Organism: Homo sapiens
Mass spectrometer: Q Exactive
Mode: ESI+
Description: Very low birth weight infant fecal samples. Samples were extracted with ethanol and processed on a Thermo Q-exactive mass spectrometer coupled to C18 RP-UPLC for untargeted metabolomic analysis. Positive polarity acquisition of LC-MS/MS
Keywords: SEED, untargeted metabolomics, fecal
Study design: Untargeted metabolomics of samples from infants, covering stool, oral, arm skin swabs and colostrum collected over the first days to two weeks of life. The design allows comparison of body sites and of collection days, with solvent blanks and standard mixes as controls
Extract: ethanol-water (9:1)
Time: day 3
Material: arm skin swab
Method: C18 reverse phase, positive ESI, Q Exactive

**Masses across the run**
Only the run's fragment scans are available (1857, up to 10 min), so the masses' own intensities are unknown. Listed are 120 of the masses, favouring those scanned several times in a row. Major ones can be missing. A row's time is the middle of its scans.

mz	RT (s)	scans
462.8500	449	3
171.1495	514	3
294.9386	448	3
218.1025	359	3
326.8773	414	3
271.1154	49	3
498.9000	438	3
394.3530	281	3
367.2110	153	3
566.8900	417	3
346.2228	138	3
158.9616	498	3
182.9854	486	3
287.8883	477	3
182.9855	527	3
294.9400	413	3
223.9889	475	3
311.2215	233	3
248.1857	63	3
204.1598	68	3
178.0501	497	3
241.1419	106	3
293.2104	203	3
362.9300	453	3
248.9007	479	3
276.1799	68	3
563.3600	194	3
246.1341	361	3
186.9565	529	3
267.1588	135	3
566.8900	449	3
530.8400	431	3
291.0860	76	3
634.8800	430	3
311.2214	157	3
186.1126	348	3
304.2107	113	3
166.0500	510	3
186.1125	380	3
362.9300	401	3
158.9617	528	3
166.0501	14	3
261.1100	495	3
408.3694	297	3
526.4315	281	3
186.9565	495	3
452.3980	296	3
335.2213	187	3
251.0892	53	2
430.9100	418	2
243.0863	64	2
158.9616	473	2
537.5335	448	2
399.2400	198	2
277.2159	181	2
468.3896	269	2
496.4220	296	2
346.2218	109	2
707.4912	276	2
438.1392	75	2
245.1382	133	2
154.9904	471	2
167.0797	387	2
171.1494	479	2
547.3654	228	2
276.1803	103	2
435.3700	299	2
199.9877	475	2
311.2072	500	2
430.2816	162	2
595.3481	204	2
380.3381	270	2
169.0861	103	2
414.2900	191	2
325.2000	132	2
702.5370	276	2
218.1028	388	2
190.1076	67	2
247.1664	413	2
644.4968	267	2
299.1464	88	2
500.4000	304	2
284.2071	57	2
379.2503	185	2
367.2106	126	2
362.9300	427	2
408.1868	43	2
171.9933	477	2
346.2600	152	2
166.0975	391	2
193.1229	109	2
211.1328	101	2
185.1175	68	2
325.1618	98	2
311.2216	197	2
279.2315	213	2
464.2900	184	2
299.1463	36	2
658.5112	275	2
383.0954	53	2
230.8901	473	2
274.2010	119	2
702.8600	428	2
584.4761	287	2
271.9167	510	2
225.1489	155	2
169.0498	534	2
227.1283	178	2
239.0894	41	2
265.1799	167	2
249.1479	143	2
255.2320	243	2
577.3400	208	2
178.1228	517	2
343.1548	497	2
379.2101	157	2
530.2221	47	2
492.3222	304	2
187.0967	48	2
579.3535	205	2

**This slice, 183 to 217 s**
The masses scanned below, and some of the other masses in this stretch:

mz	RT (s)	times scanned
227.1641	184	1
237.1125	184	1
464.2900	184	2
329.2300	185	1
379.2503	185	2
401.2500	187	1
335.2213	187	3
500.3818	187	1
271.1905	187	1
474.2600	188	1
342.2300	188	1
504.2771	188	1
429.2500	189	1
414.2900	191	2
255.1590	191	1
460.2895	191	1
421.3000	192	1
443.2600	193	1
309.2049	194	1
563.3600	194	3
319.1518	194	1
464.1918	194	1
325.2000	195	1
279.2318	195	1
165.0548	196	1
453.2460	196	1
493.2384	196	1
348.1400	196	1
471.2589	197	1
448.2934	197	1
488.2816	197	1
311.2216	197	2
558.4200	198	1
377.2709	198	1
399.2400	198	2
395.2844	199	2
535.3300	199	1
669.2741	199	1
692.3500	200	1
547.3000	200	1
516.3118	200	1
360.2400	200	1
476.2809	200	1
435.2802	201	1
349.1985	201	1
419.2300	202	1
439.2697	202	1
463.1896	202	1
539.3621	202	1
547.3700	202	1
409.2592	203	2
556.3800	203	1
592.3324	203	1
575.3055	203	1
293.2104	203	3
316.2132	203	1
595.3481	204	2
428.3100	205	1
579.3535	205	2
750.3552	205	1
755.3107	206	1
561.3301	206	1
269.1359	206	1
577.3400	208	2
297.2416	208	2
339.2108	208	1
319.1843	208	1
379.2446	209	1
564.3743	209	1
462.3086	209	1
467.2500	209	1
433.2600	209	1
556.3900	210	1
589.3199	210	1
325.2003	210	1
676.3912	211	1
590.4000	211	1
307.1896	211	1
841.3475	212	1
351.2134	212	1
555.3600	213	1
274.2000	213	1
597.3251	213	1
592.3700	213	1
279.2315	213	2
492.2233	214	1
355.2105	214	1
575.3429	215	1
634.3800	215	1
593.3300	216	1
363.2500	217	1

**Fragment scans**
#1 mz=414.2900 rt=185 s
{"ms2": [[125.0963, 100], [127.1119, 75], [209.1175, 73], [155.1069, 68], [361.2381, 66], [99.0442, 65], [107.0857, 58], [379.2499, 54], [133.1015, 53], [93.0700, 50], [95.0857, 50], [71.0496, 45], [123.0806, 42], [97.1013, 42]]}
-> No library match. No formula scored well. By mass alone: 133.1015 C10H13+, 107.0857 C8H11+, 97.1013 C7H13+, 95.0857 C7H11+, 93.0700 C7H9+.

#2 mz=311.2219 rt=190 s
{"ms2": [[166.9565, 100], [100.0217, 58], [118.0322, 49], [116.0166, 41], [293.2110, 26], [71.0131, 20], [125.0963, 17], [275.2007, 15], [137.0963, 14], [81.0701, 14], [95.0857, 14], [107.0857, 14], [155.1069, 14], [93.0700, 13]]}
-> The ion is C18H31O4+. This scan alone may not settle the call. Much of the strong signal is not assigned to this ion.

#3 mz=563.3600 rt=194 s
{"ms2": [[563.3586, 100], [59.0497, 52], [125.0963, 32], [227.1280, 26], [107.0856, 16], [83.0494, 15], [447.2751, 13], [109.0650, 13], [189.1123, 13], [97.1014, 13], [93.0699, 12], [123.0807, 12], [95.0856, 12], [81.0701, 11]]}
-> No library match. Formula candidates: C32H51O8+, score 0.27. By mass alone: 107.0856 C8H11+, 97.1014 C7H13+, 95.0856 C7H11+, 93.0699 C7H9+, 81.0701 C6H9+, 59.0497 C3H7O+.

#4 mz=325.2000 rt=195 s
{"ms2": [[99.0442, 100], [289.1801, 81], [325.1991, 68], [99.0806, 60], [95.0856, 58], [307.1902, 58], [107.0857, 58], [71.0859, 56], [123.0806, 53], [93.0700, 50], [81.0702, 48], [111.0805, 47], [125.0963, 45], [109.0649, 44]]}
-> A weak lead: FA 18:4;O3, C18H28O5, [M+H]+.
Fragment ions:
  325.1991 = C18H29O5+ (precursor)
  307.1902 = C18H27O4+ (H2O lost)
  289.1801 = C18H25O3+ (2 H2O lost)
  111.0805 = C7H11O+
  109.0649 = C7H9O+
  107.0857 = C8H11+
  99.0806 = C6H11O+
  99.0442 = C5H7O2+
  95.0856 = C7H11+
  93.0700 = C7H9+
  81.0702 = C6H9+
  71.0859 = C5H11+

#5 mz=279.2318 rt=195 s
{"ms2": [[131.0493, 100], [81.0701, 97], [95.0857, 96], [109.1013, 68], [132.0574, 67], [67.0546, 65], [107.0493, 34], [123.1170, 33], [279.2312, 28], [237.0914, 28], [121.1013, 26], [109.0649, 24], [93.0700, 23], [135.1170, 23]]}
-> The ion is C18H31O2+.
Fragment ions:
  279.2312 = C18H31O2+ (precursor)
  135.1170 = C10H15+ (C8H16O2 lost)
  123.1170 = C9H15+ (C9H16O2 lost)
  109.1013 = C8H13+ (C10H18O2 lost)
  109.0649 = C7H9O+ (C11H22O lost)
  107.0493 = C7H7O+ (C11H24O lost)
  95.0857 = C7H11+ (C11H20O2 lost)
  93.0700 = C7H9+ (C11H22O2 lost)
  81.0701 = C6H9+ (C12H22O2 lost)
  67.0546 = C5H7+

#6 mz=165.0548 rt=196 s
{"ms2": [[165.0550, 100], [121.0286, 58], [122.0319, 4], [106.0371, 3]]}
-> Tentative composition C9H9O3+.
Fragment ions:
  165.0550 = C9H9O3+ (precursor)
  121.0286 = C7H5O2+ (C2H4O lost)

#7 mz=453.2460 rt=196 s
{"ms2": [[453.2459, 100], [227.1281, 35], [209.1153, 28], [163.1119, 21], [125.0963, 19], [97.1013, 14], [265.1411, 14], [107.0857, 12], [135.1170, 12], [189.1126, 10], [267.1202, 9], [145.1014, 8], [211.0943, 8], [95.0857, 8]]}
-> Tentative composition C24H37O8+. This ion alone may not settle the call.
Fragment ions:
  453.2459 = C24H37O8+ (precursor)
  227.1281 = C12H19O4+
  189.1126 = C9H17O4+
  163.1119 = C11H15O+
  145.1014 = C11H13+
  135.1170 = C10H15+
  107.0857 = C8H11+
  97.1013 = C7H13+
  95.0857 = C7H11+

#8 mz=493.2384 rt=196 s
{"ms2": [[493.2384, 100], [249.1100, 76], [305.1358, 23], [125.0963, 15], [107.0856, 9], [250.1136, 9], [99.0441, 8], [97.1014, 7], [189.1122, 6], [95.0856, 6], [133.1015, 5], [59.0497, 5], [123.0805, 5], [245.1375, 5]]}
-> Ion C24H38NaO9+, likely [M+Na]+ of C24H38O9; structure open.
Fragment ions:
  493.2384 = C24H38NaO9+ (precursor)
  305.1358 = C15H22NaO5+ (C9H16O4 lost)
  249.1100 = C12H18NaO4+
  189.1122 = C9H17O4+
  133.1015 = C10H13+
  107.0856 = C8H11+
  99.0441 = C5H7O2+
  97.1014 = C7H13+
  95.0856 = C7H11+
  59.0497 = C3H7O+

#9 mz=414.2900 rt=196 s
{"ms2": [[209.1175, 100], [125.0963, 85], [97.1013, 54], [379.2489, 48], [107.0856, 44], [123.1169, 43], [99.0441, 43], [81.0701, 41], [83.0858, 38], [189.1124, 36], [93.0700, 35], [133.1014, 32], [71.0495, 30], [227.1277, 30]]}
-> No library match. No formula scored well. By mass alone: 133.1014 C10H13+, 123.1169 C9H15+, 107.0856 C8H11+, 97.1013 C7H13+, 93.0700 C7H9+, 83.0858 C6H11+, 81.0701 C6H9+.

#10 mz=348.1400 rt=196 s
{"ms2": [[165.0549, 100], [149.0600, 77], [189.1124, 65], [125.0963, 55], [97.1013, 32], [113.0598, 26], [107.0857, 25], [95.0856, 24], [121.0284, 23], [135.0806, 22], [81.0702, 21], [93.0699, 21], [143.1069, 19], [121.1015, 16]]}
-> Tentative composition C16H23NNaO6+. This ion alone may not settle the call.
Fragment ions:
  189.1124 = C9H17O4+ (C7H6NNaO2 lost)
  165.0549 = C9H9O3+ (C7H14NNaO3 lost)
  149.0600 = C9H9O2+ (C7H14NNaO4 lost)
  143.1069 = C8H15O2+
  135.0806 = C9H11O+
  121.0284 = C7H5O2+
  113.0598 = C6H9O2+
  107.0857 = C8H11+
  97.1013 = C7H13+
  95.0856 = C7H11+
  93.0699 = C7H9+
  81.0702 = C6H9+

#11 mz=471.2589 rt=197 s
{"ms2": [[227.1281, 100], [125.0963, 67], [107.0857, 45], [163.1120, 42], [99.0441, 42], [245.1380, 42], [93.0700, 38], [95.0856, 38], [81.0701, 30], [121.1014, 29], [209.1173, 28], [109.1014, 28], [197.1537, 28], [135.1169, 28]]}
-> Comes out with scan 8, and together they fit one molecule, C24H38O9, as [M+Na]+ there and [M+H]+ here. That would make the ion C24H39O9+.
Fragment ions:
  245.1380 = C12H21O5+
  227.1281 = C12H19O4+
  209.1173 = C12H17O3+
  197.1537 = C12H21O2+
  163.1120 = C11H15O+
  135.1169 = C10H15+
  109.1014 = C8H13+
  107.0857 = C8H11+
  99.0441 = C5H7O2+
  95.0856 = C7H11+
  93.0700 = C7H9+
  81.0701 = C6H9+

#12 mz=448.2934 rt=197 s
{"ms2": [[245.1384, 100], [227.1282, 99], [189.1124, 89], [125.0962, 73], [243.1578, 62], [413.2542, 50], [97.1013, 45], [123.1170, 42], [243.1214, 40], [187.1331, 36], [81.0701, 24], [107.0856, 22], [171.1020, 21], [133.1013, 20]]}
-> Tentative composition C22H42NO8+.
Fragment ions:
  413.2542 = C22H37O7+ (H2O + NH3 lost)
  245.1384 = C12H21O5+
  243.1578 = C13H23O4+
  243.1214 = C12H19O5+
  227.1282 = C12H19O4+
  189.1124 = C9H17O4+
  187.1331 = C10H19O3+
  171.1020 = C9H15O3+
  133.1013 = C10H13+
  123.1170 = C9H15+
  107.0856 = C8H11+
  97.1013 = C7H13+
  81.0701 = C6H9+

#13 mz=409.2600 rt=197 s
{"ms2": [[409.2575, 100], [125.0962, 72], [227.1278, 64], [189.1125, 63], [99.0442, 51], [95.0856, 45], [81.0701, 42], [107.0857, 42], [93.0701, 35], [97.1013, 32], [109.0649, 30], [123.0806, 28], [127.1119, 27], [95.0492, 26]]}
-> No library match. Formula candidates: C23H37O6+, score 0.42. By mass alone: 107.0857 C8H11+, 97.1013 C7H13+, 95.0856 C7H11+, 93.0701 C7H9+, 81.0701 C6H9+.

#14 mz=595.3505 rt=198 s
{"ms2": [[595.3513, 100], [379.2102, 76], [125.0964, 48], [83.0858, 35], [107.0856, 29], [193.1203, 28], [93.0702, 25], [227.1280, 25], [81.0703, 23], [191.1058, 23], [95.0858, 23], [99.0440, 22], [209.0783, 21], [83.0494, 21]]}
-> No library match. No formula scored well. By mass alone: 107.0856 C8H11+, 95.0858 C7H11+, 93.0702 C7H9+, 83.0858 C6H11+, 81.0703 C6H9+.

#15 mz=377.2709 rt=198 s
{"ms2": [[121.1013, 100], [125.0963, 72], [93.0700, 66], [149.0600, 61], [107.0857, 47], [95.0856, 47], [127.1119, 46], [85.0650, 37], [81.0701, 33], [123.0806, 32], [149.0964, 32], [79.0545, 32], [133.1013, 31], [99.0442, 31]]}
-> Level 4: C23H36O4 | [M+H]+.
Fragment ions:
  149.0964 = C10H13O+
  149.0600 = C9H9O2+
  133.1013 = C10H13+
  127.1119 = C8H15O+
  107.0857 = C8H11+
  99.0442 = C5H7O2+
  95.0856 = C7H11+
  93.0700 = C7H9+
  85.0650 = C5H9O+
  81.0701 = C6H9+
  79.0545 = C6H7+

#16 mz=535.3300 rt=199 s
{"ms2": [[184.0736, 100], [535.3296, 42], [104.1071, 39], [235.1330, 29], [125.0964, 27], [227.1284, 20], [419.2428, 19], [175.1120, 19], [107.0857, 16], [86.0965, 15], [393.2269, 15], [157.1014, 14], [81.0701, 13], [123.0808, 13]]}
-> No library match. No formula scored well. By mass alone: 157.1014 C12H13+, 107.0857 C8H11+, 104.1071 C5H14NO+, 86.0965 C5H12N+, 81.0701 C6H9+.

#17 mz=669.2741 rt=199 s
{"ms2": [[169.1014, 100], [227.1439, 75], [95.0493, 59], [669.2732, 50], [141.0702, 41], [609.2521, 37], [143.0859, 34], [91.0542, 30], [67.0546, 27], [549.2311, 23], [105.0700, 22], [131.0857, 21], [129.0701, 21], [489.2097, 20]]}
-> Ion C30H46NaO15+, likely [M+Na]+ of C30H46O15; structure open. This ion alone may not settle the call.
Fragment ions:
  669.2732 = C30H46NaO15+ (precursor)
  609.2521 = C28H42NaO13+ (C2H4O2 lost)
  489.2097 = C24H34NaO9+ (C6H12O6 lost)
  227.1439 = C16H19O+
  169.1014 = C13H13+
  143.0859 = C11H11+
  141.0702 = C11H9+
  131.0857 = C10H11+
  129.0701 = C10H9+
  105.0700 = C8H9+
  95.0493 = C6H7O+
  91.0542 = C7H7+
  67.0546 = C5H7+

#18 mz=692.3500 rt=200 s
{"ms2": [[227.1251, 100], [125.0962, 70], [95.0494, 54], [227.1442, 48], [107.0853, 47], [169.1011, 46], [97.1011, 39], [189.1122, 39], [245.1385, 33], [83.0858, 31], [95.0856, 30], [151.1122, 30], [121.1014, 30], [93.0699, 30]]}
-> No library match. No formula scored well. By mass alone: 169.1011 C13H13+, 107.0853 C8H11+, 97.1011 C7H13+, 95.0856 C7H11+, 93.0699 C7H9+, 83.0858 C6H11+.

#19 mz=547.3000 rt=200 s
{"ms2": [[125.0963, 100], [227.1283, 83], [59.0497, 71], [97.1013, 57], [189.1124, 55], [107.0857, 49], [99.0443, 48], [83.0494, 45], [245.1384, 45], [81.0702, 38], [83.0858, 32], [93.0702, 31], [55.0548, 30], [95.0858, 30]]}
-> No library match. Formula candidates: C23H47O14+, score 0.21. By mass alone: 107.0857 C8H11+, 97.1013 C7H13+, 95.0858 C7H11+, 93.0702 C7H9+, 83.0858 C6H11+, 81.0702 C6H9+, 59.0497 C3H7O+, 55.0548 C4H7+.

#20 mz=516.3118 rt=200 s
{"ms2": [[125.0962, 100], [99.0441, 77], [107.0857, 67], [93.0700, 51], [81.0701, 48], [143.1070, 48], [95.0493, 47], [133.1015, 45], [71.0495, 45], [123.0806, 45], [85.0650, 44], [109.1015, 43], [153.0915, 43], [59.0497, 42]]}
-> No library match. Formula candidates: C33H42NO4+, score 0.32. By mass alone: 133.1015 C10H13+, 109.1015 C8H13+, 107.0857 C8H11+, 93.0700 C7H9+, 81.0701 C6H9+, 59.0497 C3H7O+.

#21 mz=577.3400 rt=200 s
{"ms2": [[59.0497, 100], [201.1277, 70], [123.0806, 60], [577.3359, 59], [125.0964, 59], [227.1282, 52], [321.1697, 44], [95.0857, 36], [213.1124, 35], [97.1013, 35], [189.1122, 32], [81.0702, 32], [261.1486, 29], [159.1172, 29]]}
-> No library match. Formula candidates: C32H49O9+, score 0.16. By mass alone: 159.1172 C12H15+, 97.1013 C7H13+, 95.0857 C7H11+, 81.0702 C6H9+, 59.0497 C3H7O+.

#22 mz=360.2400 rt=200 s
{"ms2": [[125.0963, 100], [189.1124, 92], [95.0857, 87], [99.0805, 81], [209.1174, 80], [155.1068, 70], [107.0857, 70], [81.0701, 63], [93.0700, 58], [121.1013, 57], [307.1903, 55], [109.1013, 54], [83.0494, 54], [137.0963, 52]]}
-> A weak lead: FA 18:3;O4, C18H30O6, [M+NH4]+.
Fragment ions:
  307.1903 = C18H27O4+ (2 H2O + NH3 lost)
  189.1124 = C9H17O4+ (C9H17NO2 lost)
  155.1068 = C9H15O2+
  137.0963 = C9H13O+
  109.1013 = C8H13+
  107.0857 = C8H11+
  99.0805 = C6H11O+
  95.0857 = C7H11+
  93.0700 = C7H9+
  83.0494 = C5H7O+
  81.0701 = C6H9+

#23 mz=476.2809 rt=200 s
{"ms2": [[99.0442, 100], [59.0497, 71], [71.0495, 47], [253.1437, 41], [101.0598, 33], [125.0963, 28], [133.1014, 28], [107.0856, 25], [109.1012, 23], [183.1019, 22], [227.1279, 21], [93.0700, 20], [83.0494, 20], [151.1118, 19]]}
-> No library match. Formula candidates: C30H38NO4+, score 0.37; C27H42NO4S+, score 0.16. By mass alone: 133.1014 C10H13+, 109.1012 C8H13+, 107.0856 C8H11+, 93.0700 C7H9+, 59.0497 C3H7O+.

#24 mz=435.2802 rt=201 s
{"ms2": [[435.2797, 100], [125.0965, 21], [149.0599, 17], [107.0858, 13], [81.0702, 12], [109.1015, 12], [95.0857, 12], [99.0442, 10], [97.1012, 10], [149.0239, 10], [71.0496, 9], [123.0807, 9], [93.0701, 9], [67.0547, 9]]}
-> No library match. Formula candidates: C22H43O6S+, score 0.17. By mass alone: 109.1015 C8H13+, 107.0858 C8H11+, 97.1012 C7H13+, 95.0857 C7H11+, 93.0701 C7H9+, 81.0702 C6H9+, 67.0547 C5H7+.

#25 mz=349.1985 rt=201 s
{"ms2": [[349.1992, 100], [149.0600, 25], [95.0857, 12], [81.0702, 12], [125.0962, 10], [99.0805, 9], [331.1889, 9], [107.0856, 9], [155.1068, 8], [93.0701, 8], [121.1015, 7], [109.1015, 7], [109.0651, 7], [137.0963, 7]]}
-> Tentative composition C18H30NaO5+. This scan alone may not settle the call.
Fragment ions:
  349.1992 = C18H30NaO5+ (precursor)
  331.1889 = C18H28NaO4+ (H2O lost)
  155.1068 = C9H15O2+ (C9H15NaO3 lost)
  149.0600 = C9H9O2+
  137.0963 = C9H13O+
  109.1015 = C8H13+
  109.0651 = C7H9O+
  107.0856 = C8H11+
  99.0805 = C6H11O+
  95.0857 = C7H11+
  93.0701 = C7H9+
  81.0702 = C6H9+

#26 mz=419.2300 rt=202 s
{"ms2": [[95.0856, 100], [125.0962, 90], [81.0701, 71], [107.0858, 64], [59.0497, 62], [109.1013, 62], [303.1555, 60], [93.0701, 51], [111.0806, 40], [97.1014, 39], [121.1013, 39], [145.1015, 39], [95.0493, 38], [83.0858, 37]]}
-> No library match. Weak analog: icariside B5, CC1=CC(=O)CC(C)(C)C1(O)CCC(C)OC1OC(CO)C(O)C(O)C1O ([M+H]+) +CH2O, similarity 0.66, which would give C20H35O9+. Formula candidates: C20H35O9+, score 0.23. By mass alone: 145.1015 C11H13+, 109.1013 C8H13+, 107.0858 C8H11+, 97.1014 C7H13+, 95.0856 C7H11+, 93.0701 C7H9+, 83.0858 C6H11+, 81.0701 C6H9+, 59.0497 C3H7O+.

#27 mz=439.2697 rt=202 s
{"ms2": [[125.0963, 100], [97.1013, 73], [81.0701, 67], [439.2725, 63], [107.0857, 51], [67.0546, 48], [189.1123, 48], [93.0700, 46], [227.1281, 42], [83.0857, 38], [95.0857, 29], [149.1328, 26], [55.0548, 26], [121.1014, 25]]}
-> Tentative composition C24H39O7+.
Fragment ions:
  439.2725 = C24H39O7+ (precursor)
  227.1281 = C12H19O4+
  189.1123 = C9H17O4+
  149.1328 = C11H17+
  107.0857 = C8H11+
  97.1013 = C7H13+
  95.0857 = C7H11+
  93.0700 = C7H9+
  83.0857 = C6H11+
  81.0701 = C6H9+
  67.0546 = C5H7+
  55.0548 = C4H7+

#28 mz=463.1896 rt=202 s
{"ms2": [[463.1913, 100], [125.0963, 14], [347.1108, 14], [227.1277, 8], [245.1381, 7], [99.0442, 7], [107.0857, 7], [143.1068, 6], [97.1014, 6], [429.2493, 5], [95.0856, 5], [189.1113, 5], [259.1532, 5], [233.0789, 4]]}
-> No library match. Formula candidates: C23H31N2O6S+, score 0.09. By mass alone: 107.0857 C8H11+, 97.1014 C7H13+, 95.0856 C7H11+.

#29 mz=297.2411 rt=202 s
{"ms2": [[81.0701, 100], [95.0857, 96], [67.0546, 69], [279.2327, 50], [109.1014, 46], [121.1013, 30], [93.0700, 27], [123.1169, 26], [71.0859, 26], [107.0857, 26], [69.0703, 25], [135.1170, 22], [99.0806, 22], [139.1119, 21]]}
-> The ion is C18H33O3+. This scan alone may not settle the call.
Fragment ions:
  279.2327 = C18H31O2+ (H2O lost)
  139.1119 = C9H15O+ (C9H18O2 lost)
  135.1170 = C10H15+ (C8H18O3 lost)
  123.1169 = C9H15+ (C9H18O3 lost)
  109.1014 = C8H13+ (C10H20O3 lost)
  107.0857 = C8H11+ (C10H22O3 lost)
  99.0806 = C6H11O+ (C12H22O2 lost)
  95.0857 = C7H11+
  93.0700 = C7H9+
  81.0701 = C6H9+
  71.0859 = C5H11+
  69.0703 = C5H9+
  67.0546 = C5H7+

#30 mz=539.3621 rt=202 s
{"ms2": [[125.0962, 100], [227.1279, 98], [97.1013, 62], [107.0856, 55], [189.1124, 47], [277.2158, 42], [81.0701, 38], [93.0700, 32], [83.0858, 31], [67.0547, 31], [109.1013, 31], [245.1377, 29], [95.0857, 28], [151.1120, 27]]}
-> Tentative composition C30H51O8+.
Fragment ions:
  277.2158 = C18H29O2+
  245.1377 = C12H21O5+
  227.1279 = C12H19O4+
  189.1124 = C9H17O4+
  151.1120 = C10H15O+
  109.1013 = C8H13+
  107.0856 = C8H11+
  97.1013 = C7H13+
  95.0857 = C7H11+
  93.0700 = C7H9+
  83.0858 = C6H11+
  81.0701 = C6H9+
  67.0547 = C5H7+

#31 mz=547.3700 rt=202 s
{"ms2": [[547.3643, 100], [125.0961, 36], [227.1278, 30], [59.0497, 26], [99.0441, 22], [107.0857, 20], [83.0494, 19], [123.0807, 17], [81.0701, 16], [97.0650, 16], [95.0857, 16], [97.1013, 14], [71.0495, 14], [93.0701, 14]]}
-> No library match. No formula scored well. By mass alone: 107.0857 C8H11+, 97.1013 C7H13+, 95.0857 C7H11+, 93.0701 C7H9+, 81.0701 C6H9+, 59.0497 C3H7O+.

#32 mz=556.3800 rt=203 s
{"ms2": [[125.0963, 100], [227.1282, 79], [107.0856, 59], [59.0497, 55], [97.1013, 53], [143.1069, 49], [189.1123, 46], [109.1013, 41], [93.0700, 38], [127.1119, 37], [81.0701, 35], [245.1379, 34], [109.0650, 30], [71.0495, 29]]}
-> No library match. No formula scored well. By mass alone: 109.1013 C8H13+, 107.0856 C8H11+, 97.1013 C7H13+, 93.0700 C7H9+, 81.0701 C6H9+, 59.0497 C3H7O+.

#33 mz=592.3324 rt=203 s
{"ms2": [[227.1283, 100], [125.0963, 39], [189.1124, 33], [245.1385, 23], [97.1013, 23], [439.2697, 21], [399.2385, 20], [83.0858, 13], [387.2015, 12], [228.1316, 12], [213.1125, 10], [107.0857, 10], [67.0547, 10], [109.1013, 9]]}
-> Tentative composition C28H50NO12+.
Fragment ions:
  439.2697 = C24H39O7+ (C4H11NO5 lost)
  399.2385 = C21H35O7+ (C7H15NO5 lost)
  387.2015 = C19H31O8+
  245.1385 = C12H21O5+
  227.1283 = C12H19O4+
  213.1125 = C11H17O4+
  189.1124 = C9H17O4+
  109.1013 = C8H13+
  107.0857 = C8H11+
  97.1013 = C7H13+
  83.0858 = C6H11+
  67.0547 = C5H7+

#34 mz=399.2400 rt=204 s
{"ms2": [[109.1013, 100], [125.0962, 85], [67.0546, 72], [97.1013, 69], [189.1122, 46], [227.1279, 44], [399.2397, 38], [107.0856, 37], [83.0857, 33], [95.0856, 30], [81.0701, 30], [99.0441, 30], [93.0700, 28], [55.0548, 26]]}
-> Ion C21H35O7+, likely [M+H]+ of C21H34O7; structure open.
Fragment ions:
  399.2397 = C21H35O7+ (precursor)
  227.1279 = C12H19O4+ (C9H16O3 lost)
  189.1122 = C9H17O4+
  109.1013 = C8H13+
  107.0856 = C8H11+
  99.0441 = C5H7O2+
  97.1013 = C7H13+
  95.0856 = C7H11+
  93.0700 = C7H9+
  83.0857 = C6H11+
  81.0701 = C6H9+
  67.0546 = C5H7+
  55.0548 = C4H7+

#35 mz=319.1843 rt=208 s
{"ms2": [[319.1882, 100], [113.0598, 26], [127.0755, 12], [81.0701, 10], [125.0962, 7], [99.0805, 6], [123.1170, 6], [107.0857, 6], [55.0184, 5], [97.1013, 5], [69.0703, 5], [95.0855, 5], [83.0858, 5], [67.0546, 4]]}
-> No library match. Formula candidates: C19H28O2P+, score 0.64. The first would be C19H27O2P as [M+H]+. By mass alone: 123.1170 C9H15+, 107.0857 C8H11+, 97.1013 C7H13+, 95.0855 C7H11+, 83.0858 C6H11+, 81.0701 C6H9+, 69.0703 C5H9+, 67.0546 C5H7+, 55.0184 C3H3O+.

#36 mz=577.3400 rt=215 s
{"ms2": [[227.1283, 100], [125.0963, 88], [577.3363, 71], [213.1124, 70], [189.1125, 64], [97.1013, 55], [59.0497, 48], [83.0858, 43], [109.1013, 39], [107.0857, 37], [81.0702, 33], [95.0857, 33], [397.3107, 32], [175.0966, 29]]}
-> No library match. Formula candidates: C32H49O9+, score 0.18. By mass alone: 109.1013 C8H13+, 107.0857 C8H11+, 97.1013 C7H13+, 95.0857 C7H11+, 83.0858 C6H11+, 81.0702 C6H9+, 59.0497 C3H7O+.

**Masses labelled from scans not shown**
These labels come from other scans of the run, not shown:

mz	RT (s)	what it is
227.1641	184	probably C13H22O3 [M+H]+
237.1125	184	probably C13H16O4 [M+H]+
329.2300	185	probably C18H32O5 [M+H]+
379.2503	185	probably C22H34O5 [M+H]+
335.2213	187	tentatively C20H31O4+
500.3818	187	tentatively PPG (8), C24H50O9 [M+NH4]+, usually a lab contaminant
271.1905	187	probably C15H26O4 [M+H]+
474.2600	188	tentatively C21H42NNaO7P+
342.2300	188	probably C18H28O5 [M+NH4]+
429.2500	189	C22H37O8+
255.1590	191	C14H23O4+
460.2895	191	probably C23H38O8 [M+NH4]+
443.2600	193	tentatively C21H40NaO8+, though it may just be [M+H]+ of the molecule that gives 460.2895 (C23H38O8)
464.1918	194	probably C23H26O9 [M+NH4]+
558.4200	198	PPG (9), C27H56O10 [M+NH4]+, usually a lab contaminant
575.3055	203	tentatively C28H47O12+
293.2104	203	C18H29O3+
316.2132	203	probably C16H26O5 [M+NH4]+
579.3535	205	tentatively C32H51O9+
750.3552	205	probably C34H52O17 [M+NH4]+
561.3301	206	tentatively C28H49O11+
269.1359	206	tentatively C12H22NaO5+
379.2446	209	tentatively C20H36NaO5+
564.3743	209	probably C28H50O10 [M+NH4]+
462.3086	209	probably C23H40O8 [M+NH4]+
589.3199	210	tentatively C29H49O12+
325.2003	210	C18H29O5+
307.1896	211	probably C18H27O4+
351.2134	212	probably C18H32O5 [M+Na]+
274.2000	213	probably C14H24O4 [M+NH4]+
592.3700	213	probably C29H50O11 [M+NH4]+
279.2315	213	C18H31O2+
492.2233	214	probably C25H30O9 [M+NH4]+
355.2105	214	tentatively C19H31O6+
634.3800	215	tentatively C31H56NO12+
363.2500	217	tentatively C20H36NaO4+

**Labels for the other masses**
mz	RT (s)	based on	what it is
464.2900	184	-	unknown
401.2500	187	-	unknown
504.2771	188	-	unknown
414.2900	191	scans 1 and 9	unknown
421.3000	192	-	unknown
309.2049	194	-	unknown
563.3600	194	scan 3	unknown
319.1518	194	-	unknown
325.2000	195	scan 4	tentatively FA 18:4;O3, C18H28O5 [M+H]+
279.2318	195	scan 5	C18H31O2+
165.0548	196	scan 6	tentatively C9H9O3+
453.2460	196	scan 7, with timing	probably [M+H-H2O]+ of the molecule that gives 471.2589 (C24H38O9)
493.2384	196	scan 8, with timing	probably [M+Na]+ of the molecule that gives 471.2589 (C24H38O9)
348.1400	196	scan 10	tentatively C16H23NNaO6+
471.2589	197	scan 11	probably C24H38O9 [M+H]+
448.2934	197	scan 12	tentatively C22H42NO8+
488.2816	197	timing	probably [M+NH4]+ of the molecule that gives 471.2589 (C24H38O9)
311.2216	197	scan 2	probably C18H31O4+ (the spectrum may be mixed)
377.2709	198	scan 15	probably C23H36O4 [M+H]+
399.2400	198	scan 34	probably C21H34O7 [M+H]+
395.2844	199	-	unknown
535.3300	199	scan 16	unknown
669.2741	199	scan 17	probably C30H46O15 [M+Na]+
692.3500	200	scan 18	unknown
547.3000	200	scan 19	unknown
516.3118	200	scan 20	unknown
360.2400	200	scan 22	tentatively FA 18:3;O4, C18H30O6 [M+NH4]+
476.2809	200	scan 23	unknown
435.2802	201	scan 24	unknown
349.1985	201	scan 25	tentatively C18H30NaO5+
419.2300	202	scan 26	unknown
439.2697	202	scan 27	tentatively C24H39O7+
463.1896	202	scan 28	unknown
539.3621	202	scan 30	tentatively C30H51O8+
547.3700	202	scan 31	unknown
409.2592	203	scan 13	unknown
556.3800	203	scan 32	unknown
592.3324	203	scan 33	tentatively C28H50NO12+
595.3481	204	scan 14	unknown
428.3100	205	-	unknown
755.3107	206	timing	probably [M+Na]+ of the molecule that gives 750.3552 (C34H52O17)
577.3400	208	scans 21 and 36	unknown
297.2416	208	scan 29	probably C18H33O3+
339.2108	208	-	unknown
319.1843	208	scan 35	unknown
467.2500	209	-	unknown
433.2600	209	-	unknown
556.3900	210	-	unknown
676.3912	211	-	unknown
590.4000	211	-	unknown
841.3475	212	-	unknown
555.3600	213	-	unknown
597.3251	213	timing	probably [M+Na]+ of the molecule that gives 592.3700 (C29H50O11)
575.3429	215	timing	probably [M+H]+ of the molecule that gives 592.3700 (C29H50O11)
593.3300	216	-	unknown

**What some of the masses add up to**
- At 197 s, 4 masses probably come from one molecule, C24H38O9: 471.2589 [M+H]+, 493.2384 [M+Na]+, 488.2816 [M+NH4]+ and 453.2460 [M+H-H2O]+.
- At 205 s, 2 masses probably come from one molecule, C34H52O17: 750.3552 [M+NH4]+ and 755.3107 [M+Na]+.
- At 213 s, 3 masses probably come from one molecule, C29H50O11: 592.3700 [M+NH4]+, 575.3429 [M+H]+ and 597.3251 [M+Na]+.